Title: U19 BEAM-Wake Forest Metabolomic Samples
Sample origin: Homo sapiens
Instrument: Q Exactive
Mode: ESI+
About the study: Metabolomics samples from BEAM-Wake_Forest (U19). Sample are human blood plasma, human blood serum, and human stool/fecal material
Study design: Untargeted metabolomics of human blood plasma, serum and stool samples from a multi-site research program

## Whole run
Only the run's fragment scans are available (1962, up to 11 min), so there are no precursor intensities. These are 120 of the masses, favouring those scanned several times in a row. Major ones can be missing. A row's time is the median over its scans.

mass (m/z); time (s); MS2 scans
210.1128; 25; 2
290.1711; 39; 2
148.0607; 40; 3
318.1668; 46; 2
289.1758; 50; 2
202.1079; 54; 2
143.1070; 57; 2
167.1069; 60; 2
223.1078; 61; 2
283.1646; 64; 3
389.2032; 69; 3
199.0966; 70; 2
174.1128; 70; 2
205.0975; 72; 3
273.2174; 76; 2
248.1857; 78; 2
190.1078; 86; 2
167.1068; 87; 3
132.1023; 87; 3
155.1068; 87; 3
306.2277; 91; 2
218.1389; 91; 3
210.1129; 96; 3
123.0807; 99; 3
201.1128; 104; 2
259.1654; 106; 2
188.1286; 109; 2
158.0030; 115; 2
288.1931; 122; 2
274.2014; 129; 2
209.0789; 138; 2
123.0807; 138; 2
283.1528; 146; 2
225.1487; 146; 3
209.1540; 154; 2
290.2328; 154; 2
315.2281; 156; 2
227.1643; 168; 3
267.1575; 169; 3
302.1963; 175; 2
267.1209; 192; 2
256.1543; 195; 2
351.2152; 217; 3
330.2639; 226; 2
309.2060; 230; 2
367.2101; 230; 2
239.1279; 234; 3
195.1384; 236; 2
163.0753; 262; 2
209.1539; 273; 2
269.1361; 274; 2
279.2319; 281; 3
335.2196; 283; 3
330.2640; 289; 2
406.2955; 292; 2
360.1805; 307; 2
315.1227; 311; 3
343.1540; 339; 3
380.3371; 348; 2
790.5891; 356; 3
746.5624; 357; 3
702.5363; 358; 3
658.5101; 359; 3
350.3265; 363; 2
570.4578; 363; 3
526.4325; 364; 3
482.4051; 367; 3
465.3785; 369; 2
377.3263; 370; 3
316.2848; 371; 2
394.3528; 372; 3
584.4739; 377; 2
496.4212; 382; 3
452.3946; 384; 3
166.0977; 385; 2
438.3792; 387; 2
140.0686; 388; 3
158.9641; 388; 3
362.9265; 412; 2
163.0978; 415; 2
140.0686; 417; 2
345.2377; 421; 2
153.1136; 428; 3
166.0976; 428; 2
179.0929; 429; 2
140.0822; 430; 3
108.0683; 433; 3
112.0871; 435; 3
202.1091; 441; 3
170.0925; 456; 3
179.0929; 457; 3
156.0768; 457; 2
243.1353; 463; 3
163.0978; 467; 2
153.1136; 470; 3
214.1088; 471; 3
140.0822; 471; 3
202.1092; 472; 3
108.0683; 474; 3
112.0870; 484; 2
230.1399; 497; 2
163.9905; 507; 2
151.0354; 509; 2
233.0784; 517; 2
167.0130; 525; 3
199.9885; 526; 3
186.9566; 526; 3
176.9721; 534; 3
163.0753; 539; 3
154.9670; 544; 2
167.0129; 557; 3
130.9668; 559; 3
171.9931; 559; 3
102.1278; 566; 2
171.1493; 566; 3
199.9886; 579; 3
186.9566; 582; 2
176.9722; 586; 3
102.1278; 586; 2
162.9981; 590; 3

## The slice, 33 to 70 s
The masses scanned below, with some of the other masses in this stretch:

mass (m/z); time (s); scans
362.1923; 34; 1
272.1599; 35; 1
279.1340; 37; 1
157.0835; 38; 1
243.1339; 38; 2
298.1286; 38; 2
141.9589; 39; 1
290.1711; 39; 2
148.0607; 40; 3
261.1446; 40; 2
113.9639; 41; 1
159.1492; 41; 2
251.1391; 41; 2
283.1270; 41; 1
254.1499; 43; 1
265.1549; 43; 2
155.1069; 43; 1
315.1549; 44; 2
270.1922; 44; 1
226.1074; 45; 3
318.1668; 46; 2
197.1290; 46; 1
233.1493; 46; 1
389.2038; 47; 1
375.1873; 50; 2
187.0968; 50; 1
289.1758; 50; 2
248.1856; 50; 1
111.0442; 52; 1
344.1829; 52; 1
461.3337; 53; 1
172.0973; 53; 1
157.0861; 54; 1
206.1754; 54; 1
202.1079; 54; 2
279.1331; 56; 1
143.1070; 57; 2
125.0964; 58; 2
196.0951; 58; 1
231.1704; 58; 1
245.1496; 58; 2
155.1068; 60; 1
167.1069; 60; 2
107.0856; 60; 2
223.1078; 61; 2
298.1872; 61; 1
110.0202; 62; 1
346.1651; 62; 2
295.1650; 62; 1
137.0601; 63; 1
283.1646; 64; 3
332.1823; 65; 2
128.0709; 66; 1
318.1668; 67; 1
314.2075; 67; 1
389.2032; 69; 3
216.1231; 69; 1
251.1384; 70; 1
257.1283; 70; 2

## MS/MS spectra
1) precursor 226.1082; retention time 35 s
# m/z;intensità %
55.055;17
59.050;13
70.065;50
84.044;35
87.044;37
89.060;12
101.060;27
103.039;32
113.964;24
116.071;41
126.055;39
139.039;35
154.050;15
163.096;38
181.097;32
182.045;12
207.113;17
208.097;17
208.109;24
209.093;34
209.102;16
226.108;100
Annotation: Likely formula C11H15NO4 ([M+H]+, ion C11H16NO4+). A better scan would help confirm this.
Assigned peaks:
55.055: C4H7+
59.050: C3H7O+
70.065: C4H8N+
84.044: C4H6NO+
87.044: C4H7O2+
89.060: C4H9O2+
101.060: C5H9O2+
103.039: C4H7O3+
116.071: C5H10NO2+
126.055: C6H8NO2+
139.039: C7H7O3+ (loss of C4H9NO)
154.050: C7H8NO3+ (loss of C4H8O)
182.045: C8H8NO4+ (loss of C3H8)
208.097: C11H14NO3+ (loss of H2O)
226.108: C11H16NO4+ precursor

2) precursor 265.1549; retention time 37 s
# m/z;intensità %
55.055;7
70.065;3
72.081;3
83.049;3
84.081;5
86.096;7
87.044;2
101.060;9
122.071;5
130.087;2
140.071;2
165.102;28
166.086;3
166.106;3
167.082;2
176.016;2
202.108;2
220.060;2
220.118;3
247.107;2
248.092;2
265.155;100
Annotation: The ion is C14H21N2O3+. A better scan would help confirm this.
Assigned peaks:
55.055: C4H7+
70.065: C4H8N+
72.081: C4H10N+
83.049: C5H7O+
84.081: C5H10N+
86.096: C5H12N+
87.044: C4H7O2+
101.060: C5H9O2+
130.087: C6H12NO2+
140.071: C7H10NO2+
165.102: C9H13N2O+
166.086: C9H12NO2+ (loss of C5H9NO)
167.082: C8H11N2O2+ (loss of C6H10O)
265.155: C14H21N2O3+ precursor

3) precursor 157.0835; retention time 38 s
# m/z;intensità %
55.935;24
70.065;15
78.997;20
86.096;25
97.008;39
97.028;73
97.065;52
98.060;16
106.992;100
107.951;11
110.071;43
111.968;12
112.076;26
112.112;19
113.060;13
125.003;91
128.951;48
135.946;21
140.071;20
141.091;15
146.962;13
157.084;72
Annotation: By mass alone: 113.060 C6H9O2+, 112.076 C6H10NO+, 110.071 C5H8N3+, 98.060 C5H8NO+, 97.028 C5H5O2+. Possible markers: 110.071 (histidine immonium).

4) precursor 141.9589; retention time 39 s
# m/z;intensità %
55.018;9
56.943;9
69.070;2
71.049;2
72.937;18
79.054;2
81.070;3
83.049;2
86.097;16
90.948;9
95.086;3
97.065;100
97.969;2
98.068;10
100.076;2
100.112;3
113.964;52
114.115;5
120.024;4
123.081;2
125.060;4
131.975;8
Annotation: Probably not a sample metabolite as such: iron adduct ion, FeC3H4NO2+.

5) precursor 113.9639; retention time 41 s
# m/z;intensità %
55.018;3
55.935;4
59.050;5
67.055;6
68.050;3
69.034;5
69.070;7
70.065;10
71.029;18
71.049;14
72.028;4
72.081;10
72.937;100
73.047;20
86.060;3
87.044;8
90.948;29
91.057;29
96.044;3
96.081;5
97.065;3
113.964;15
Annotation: Probably not a sample metabolite as such: iron adduct ion, FeC2H4NO+.

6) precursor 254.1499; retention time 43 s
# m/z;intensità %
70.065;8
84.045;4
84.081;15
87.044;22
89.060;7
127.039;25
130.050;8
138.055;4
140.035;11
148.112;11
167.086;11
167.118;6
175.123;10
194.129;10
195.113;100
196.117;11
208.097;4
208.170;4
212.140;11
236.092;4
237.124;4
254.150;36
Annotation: The ion is C12H20N3O3+. Class: Carboxylic acids and derivatives. A better scan would help confirm this.
Assigned peaks:
70.065: C4H8N+
84.081: C5H10N+
87.044: C4H7O2+
127.039: C6H7O3+
130.050: C5H8NO3+
140.035: C6H6NO3+
148.112: C10H14N+
167.118: C9H15N2O+ (loss of C3H5NO2)
175.123: C11H15N2+ (loss of CH5NO3)
194.129: C10H16N3O+ (loss of C2H4O2)
195.113: C10H15N2O2+ (loss of C2H5NO)
212.140: C10H18N3O2+ (loss of C2H2O)
254.150: C12H20N3O3+ precursor

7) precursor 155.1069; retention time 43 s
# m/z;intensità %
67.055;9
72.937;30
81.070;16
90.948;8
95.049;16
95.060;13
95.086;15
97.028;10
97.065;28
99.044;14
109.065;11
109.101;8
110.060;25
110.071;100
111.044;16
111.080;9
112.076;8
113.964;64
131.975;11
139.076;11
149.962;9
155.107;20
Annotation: Likely formula C9H14O2 ([M+H]+, ion C9H15O2+).

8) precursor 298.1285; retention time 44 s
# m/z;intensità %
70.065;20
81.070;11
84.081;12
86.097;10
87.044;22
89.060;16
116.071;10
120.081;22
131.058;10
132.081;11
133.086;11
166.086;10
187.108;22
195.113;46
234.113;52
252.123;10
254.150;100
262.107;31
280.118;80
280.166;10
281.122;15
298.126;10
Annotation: Likely formula C14H19NO6 ([M+H]+, ion C14H20NO6+).
Assigned peaks:
70.065: C4H8N+
81.070: C6H9+
84.081: C5H10N+
86.097: C5H12N+
87.044: C4H7O2+
89.060: C4H9O2+
116.071: C5H10NO2+
120.081: C8H10N+
132.081: C9H10N+
133.086: C6H13O3+
166.086: C9H12NO2+
234.113: C13H16NO3+ (loss of CH2O2 + H2O)
252.123: C13H18NO4+ (loss of CH2O2)
262.107: C14H16NO4+ (loss of 2 H2O)
280.118: C14H18NO5+ (loss of H2O)
298.126: C14H20NO6+ precursor

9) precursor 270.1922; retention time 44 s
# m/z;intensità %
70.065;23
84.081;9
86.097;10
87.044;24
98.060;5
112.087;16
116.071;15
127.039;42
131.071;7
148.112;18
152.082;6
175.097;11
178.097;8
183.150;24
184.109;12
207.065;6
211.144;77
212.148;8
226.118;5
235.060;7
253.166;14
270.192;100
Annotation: Likely formula C12H23N5O2 ([M+H]+, ion C12H24N5O2+). A better scan would help confirm this.
Assigned peaks:
70.065: C4H8N+
84.081: C5H10N+
86.097: C5H12N+
87.044: C4H7O2+
98.060: C5H8NO+
112.087: C5H10N3+
116.071: C5H10NO2+
148.112: C10H14N+
152.082: C7H10N3O+
178.097: C9H12N3O+
183.150: C10H19N2O+ (loss of C2H5N3O)
184.109: C8H14N3O2+ (loss of C4H10N2)
211.144: C11H19N2O2+ (loss of CH5N3)
253.166: C12H21N4O2+ (loss of NH3)
270.192: C12H24N5O2+ precursor
Structure candidates for C12H23N5O2 [M+H]+, most likely first:
cyclo(L-Leu-Arg), CC(C)CC1NC(=O)C(CCCNC(=N)N)NC1=O (24%)
CCC(C)C1NC(=O)C(CCCNC(=N)N)NC1=O (in silico) (3%)
none of these (73%)

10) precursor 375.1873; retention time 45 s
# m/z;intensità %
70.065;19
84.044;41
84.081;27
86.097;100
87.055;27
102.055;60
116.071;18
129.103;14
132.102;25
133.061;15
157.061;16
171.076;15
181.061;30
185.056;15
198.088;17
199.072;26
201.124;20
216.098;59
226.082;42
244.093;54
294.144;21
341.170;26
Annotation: [M+H]+ of C15H26N4O7; a weak lead is Asn-Glu-Ile, CCC(C)C(NC(=O)C(CCC(=O)O)NC(=O)C(N)CC(N)=O)C(=O)O or something close to it.
Assigned peaks:
70.065: C4H8N+
84.044: C4H6NO+
84.081: C5H10N+
86.097: C5H12N+
87.055: C3H7N2O+
102.055: C4H8NO2+
116.071: C5H10NO2+
129.103: C6H13N2O+
132.102: C6H14NO2+
133.061: C4H9N2O3+
157.061: C6H9N2O3+
171.076: C7H11N2O3+
181.061: C8H9N2O3+
185.056: C7H9N2O4+
198.088: C8H12N3O3+
199.072: C8H11N2O4+
201.124: C9H17N2O3+
216.098: C8H14N3O4+
226.082: C9H12N3O4+
244.093: C9H14N3O5+
294.144: C14H20N3O4+
Structure candidates for C15H26N4O7 [M+H]+, most likely first:
Asn-Glu-Ile, CCC(C)C(NC(=O)C(CCC(=O)O)NC(=O)C(N)CC(N)=O)C(=O)O (34%)
Asn-Glu-Leu, CC(C)CC(NC(=O)C(CCC(=O)O)NC(=O)C(N)CC(N)=O)C(=O)O (3%)
none of these (63%)

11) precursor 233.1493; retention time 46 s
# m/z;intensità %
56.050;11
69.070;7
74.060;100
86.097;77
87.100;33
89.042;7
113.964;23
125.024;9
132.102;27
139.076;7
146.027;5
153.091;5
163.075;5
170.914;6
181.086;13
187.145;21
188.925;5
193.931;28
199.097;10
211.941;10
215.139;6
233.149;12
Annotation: Likely formula C10H20N2O4 ([M+H]+, ion C10H21N2O4+). Class: Carboxylic acids and derivatives.
Assigned peaks:
56.050: C3H6N+
69.070: C5H9+
74.060: C3H8NO+
86.097: C5H12N+
125.024: C6H5O3+
132.102: C6H14NO2+
139.076: C8H11O2+
153.091: C9H13O2+
187.145: C9H19N2O2+ (loss of CH2O2)
215.139: C10H19N2O3+ (loss of H2O)
233.149: C10H21N2O4+ precursor
Structure candidates for C10H20N2O4 [M+H]+, most likely first:
Threonylleucine, CC(C)CC(NC(=O)C(N)C(C)O)C(=O)O (9%)
Thr-Ile, CCC(C)C(NC(=O)C(N)C(C)O)C(=O)O (6%)
none of these (85%)

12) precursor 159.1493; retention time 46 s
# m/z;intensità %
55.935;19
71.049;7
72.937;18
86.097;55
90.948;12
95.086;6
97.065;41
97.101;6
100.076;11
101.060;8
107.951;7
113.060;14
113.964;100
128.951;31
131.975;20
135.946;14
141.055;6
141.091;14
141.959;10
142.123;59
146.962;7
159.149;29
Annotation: Likely formula C8H18N2O ([M+H]+, ion C8H19N2O+). Much of the strong signal is not assigned to this ion.

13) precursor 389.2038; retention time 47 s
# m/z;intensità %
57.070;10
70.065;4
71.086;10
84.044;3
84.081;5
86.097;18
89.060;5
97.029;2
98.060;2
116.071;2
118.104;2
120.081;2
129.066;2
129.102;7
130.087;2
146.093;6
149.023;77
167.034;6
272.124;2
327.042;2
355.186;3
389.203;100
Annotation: Likely formula C16H28N4O7 ([M+H]+, ion C16H29N4O7+). A better scan would help confirm this.
Assigned peaks:
57.070: C4H9+
70.065: C4H8N+
71.086: C5H11+
84.081: C5H10N+
86.097: C5H12N+
89.060: C4H9O2+
129.102: C6H13N2O+
146.093: C5H12N3O2+
149.023: C8H5O3+
167.034: C8H7O4+
389.203: C16H29N4O7+ precursor

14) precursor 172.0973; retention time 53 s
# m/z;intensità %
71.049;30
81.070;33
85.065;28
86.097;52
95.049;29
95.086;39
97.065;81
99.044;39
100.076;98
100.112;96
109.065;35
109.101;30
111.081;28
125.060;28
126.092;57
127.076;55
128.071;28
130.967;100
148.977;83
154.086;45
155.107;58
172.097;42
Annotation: The ion is C8H14NO3+.
Assigned peaks:
71.049: C4H7O+
81.070: C6H9+ (loss of C2H5NO3)
85.065: C5H9O+ (loss of C3H5NO2)
86.097: C5H12N+ (loss of C3H2O3)
95.049: C6H7O+ (loss of C2H7NO2)
95.086: C7H11+ (loss of CH3NO3)
97.065: C6H9O+ (loss of C2H5NO2)
99.044: C5H7O2+ (loss of C3H7NO)
100.076: C5H10NO+ (loss of C3H4O2)
100.112: C6H14N+ (loss of C2O3)
109.065: C7H9O+ (loss of CH5NO2)
111.081: C7H11O+ (loss of CH3NO2)
125.060: C7H9O2+ (loss of CH5NO)
126.092: C7H12NO+ (loss of CH2O2)
127.076: C7H11O2+ (loss of CH3NO)
128.071: C6H10NO2+ (loss of C2H4O)
154.086: C8H12NO2+ (loss of H2O)
172.097: C8H14NO3+ precursor

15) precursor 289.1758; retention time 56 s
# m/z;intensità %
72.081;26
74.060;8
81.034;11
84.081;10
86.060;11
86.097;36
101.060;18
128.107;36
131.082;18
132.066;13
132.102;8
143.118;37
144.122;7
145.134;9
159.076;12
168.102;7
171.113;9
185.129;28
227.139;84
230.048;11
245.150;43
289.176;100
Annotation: Ion formula probably C13H25N2O5+. A better scan would help confirm this.
Assigned peaks:
72.081: C4H10N+
74.060: C3H8NO+
81.034: C5H5O+
84.081: C5H10N+
86.060: C4H8NO+
86.097: C5H12N+
101.060: C5H9O2+
128.107: C7H14NO+
131.082: C5H11N2O2+
132.066: C5H10NO3+
132.102: C6H14NO2+
143.118: C7H15N2O+
145.134: C7H17N2O+
159.076: C6H11N2O3+
168.102: C9H14NO2+
171.113: C8H15N2O2+
185.129: C9H17N2O2+
227.139: C11H19N2O3+ (loss of C2H6O2)
245.150: C11H21N2O4+ (loss of C2H4O)
289.176: C13H25N2O5+ precursor

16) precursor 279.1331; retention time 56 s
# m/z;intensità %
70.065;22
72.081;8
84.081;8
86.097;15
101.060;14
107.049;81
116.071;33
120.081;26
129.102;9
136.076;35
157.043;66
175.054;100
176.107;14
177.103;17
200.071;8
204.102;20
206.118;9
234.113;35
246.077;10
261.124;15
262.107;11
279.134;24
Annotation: Ion formula probably C14H19N2O4+. A better scan would help confirm this.
Assigned peaks:
70.065: C4H8N+
72.081: C4H10N+
84.081: C5H10N+
86.097: C5H12N+
101.060: C5H9O2+
107.049: C7H7O+
116.071: C5H10NO2+
120.081: C8H10N+
129.102: C6H13N2O+
136.076: C8H10NO+
176.107: C11H14NO+
177.103: C10H13N2O+
200.071: C12H10NO2+
204.102: C12H14NO2+ (loss of C2H5NO2)
206.118: C12H16NO2+ (loss of C2H3NO2)
234.113: C13H16NO3+ (loss of CH3NO)
261.124: C14H17N2O3+ (loss of H2O)
262.107: C14H16NO4+ (loss of NH3)
279.134: C14H19N2O4+ precursor

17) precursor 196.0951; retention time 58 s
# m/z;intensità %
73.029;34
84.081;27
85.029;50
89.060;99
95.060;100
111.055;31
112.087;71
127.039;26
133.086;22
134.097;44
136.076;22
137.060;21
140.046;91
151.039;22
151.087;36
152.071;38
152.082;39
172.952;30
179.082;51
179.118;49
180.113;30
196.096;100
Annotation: By mass alone: 152.082 C7H10N3O+, 152.071 C8H10NO2+, 151.087 C8H11N2O+, 140.046 C5H6N3O2+, 133.086 C6H13O3+, 127.039 C6H7O3+, 89.060 C4H9O2+, 85.029 C4H5O2+, 84.081 C5H10N+, 73.029 C3H5O2+. Possible markers: 133.086 (polyethylene glycol unit), 89.060 (polyethylene glycol unit), 84.081 (lysine or pipecolate immonium).

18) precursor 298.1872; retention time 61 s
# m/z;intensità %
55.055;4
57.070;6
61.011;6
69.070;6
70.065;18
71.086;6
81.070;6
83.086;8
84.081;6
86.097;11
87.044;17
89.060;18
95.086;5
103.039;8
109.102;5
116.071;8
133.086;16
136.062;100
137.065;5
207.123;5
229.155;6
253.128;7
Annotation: Ion formula probably C12H28NO7+. A better scan would help confirm this. Much of the strong signal is not assigned to this ion.

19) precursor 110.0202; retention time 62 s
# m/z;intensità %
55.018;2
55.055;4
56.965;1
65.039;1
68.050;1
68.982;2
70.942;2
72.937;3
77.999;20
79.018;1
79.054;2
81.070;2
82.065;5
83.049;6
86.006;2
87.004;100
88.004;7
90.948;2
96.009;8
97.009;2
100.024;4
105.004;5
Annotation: Reads as inorganic or metal-containing ion. A better scan would help confirm this.

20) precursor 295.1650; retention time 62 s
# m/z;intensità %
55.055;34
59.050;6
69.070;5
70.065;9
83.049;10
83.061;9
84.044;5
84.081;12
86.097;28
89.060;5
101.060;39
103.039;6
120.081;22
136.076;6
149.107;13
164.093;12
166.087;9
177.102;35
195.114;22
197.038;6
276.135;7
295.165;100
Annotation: Likely formula C15H22N2O4 ([M+H]+, ion C15H23N2O4+). Class: Carboxylic acids and derivatives. A better scan would help confirm this.
Assigned peaks:
55.055: C4H7+
59.050: C3H7O+
69.070: C5H9+
70.065: C4H8N+
83.049: C5H7O+
83.061: C4H7N2+
84.044: C4H6NO+
84.081: C5H10N+
86.097: C5H12N+
101.060: C5H9O2+
103.039: C4H7O3+
120.081: C8H10N+
136.076: C8H10NO+
149.107: C9H13N2+
166.087: C9H12NO2+
177.102: C10H13N2O+
195.114: C10H15N2O2+
295.165: C15H23N2O4+ precursor
Structure candidates for C15H22N2O4 [M+H]+, most likely first:
H-Leu-Tyr-OH, CC(C)CC(N)C(=O)NC(Cc1ccc(O)cc1)C(=O)O (14%)
Ile-Tyr, CCC(C)C(N)C(=O)NC(Cc1ccc(O)cc1)C(=O)O (8%)
none of these (78%)

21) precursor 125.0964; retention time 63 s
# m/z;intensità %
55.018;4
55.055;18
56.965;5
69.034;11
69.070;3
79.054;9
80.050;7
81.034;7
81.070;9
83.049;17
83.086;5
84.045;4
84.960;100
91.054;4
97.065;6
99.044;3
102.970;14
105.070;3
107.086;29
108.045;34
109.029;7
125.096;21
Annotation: Likely formula C8H12O ([M+H]+, ion C8H13O+). Much of the strong signal is not assigned to this ion.

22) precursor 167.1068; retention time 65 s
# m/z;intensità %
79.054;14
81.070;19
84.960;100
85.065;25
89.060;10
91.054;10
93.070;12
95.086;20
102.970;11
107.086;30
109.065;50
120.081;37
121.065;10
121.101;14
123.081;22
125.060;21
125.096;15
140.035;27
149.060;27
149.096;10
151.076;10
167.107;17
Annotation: Precursor loses C2H2O to 125.096, C3H6 to 125.060, CH2O2 to 121.101, C2H4O2 to 107.086. By mass alone: 151.076 C9H11O2+, 149.096 C10H13O+, 125.096 C8H13O+, 125.060 C7H9O2+, 123.081 C8H11O+, 121.101 C9H13+, 121.065 C8H9O+, 120.081 C8H10N+, 109.065 C7H9O+, 107.086 C8H11+, 95.086 C7H11+, 93.070 C7H9+, 91.054 C7H7+, 89.060 C4H9O2+, 85.065 C5H9O+, 81.070 C6H9+, 79.054 C6H7+. Possible markers: 120.081 (phenylalanine immonium).

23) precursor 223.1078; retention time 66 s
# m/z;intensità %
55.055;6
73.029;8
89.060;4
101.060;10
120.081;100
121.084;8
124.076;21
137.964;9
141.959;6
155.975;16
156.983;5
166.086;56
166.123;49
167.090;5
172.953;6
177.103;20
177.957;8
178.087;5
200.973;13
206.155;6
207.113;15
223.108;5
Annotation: [M+H]+ of C11H14N2O3; a weak lead is Glycyl-phenylalanine, NCC(=O)NC(Cc1ccccc1)C(=O)O or something close to it.
Assigned peaks:
55.055: C4H7+
73.029: C3H5O2+
101.060: C5H9O2+
120.081: C8H10N+
124.076: C7H10NO+ (loss of C4H5NO2)
166.086: C9H12NO2+ (loss of C2H3NO)
177.103: C10H13N2O+ (loss of CH2O2)
178.087: C10H12NO2+ (loss of CH3NO)
223.108: C11H15N2O3+ precursor

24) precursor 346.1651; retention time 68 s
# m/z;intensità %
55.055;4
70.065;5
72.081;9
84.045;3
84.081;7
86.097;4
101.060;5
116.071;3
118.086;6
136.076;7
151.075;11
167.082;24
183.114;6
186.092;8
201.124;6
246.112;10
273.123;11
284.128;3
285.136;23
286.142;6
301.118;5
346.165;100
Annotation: By mass alone: 167.082 C8H11N2O2+, 136.076 C8H10NO+, 118.086 C5H12NO2+, 116.071 C5H10NO2+, 101.060 C5H9O2+, 86.097 C5H12N+, 84.081 C5H10N+, 84.045 C4H6NO+, 72.081 C4H10N+, 70.065 C4H8N+, 55.055 C4H7+. Possible markers: 136.076 (tyrosine immonium), 86.097 (leucine or isoleucine immonium), 84.081 (lysine or pipecolate immonium).

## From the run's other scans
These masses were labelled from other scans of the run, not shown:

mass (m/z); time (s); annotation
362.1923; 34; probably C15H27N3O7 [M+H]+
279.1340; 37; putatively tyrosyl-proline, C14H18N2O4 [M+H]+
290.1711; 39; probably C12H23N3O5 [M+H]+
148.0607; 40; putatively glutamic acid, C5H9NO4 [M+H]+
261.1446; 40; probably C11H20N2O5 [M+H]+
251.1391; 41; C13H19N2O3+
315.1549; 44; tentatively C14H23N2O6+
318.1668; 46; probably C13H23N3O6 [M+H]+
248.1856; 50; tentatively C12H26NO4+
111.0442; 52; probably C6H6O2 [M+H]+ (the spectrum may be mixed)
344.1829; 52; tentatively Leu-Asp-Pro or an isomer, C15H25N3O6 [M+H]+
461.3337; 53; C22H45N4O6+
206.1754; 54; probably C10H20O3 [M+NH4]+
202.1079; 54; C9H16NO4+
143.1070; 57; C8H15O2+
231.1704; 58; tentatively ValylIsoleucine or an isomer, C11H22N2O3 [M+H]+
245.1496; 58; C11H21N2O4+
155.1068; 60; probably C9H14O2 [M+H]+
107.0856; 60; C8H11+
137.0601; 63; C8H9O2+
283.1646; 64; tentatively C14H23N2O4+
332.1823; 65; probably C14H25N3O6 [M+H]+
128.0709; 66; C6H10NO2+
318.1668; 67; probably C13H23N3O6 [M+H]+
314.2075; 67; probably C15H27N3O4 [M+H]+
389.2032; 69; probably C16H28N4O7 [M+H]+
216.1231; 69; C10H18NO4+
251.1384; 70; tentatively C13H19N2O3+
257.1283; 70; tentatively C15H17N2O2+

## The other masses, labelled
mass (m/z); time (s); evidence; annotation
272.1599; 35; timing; probably [M+H-H2O]+ of the molecule that gives 290.1711 (C12H23N3O5)
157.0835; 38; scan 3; unknown
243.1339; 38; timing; probably [M+H-H2O]+ of the molecule that gives 261.1446 (C11H20N2O5)
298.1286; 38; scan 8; probably C14H19NO6 [M+H]+
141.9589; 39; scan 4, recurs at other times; probably an iron adduct ion (perhaps background, or a peak's tail)
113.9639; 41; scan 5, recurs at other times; probably an iron adduct ion (perhaps background, or a peak's tail)
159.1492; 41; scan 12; probably C8H18N2O [M+H]+ (the spectrum may be mixed)
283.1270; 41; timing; probably [M+Na]+ of the molecule that gives 261.1446 (C11H20N2O5)
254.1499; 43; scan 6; probably C12H20N3O3+
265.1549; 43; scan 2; probably C14H21N2O3+
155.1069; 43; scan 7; probably C9H14O2 [M+H]+
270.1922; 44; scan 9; probably C12H23N5O2 [M+H]+
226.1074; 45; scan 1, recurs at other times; probably C11H15NO4 [M+H]+ (perhaps background, or a peak's tail)
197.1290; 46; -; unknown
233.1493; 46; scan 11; probably C10H20N2O4 [M+H]+
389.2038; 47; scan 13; probably C16H28N4O7 [M+H]+
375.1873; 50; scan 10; tentatively Asn-Glu-Ile or an isomer, C15H26N4O7 [M+H]+
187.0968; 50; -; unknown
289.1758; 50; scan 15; tentatively C13H25N2O5+
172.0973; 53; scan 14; C8H14NO3+
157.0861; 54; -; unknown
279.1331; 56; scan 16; tentatively C14H19N2O4+
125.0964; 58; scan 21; probably C8H12O [M+H]+ (the spectrum may be mixed)
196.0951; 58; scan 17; unknown
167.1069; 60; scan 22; unknown
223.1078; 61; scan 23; tentatively Glycyl-phenylalanine or an isomer, C11H14N2O3 [M+H]+
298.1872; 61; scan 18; tentatively C12H28NO7+ (the spectrum may be mixed)
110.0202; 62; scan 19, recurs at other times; probably an inorganic or metal-containing ion (perhaps background, or a peak's tail)
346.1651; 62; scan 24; unknown
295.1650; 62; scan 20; probably C15H22N2O4 [M+H]+

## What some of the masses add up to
- At 39 s, 2 masses probably come from one molecule, C12H23N3O5: 290.1711 [M+H]+ and 272.1599 [M+H-H2O]+.
- At 40 s, 3 masses probably come from one molecule, C11H20N2O5: 261.1446 [M+H]+, 283.1270 [M+Na]+ and 243.1339 [M+H-H2O]+.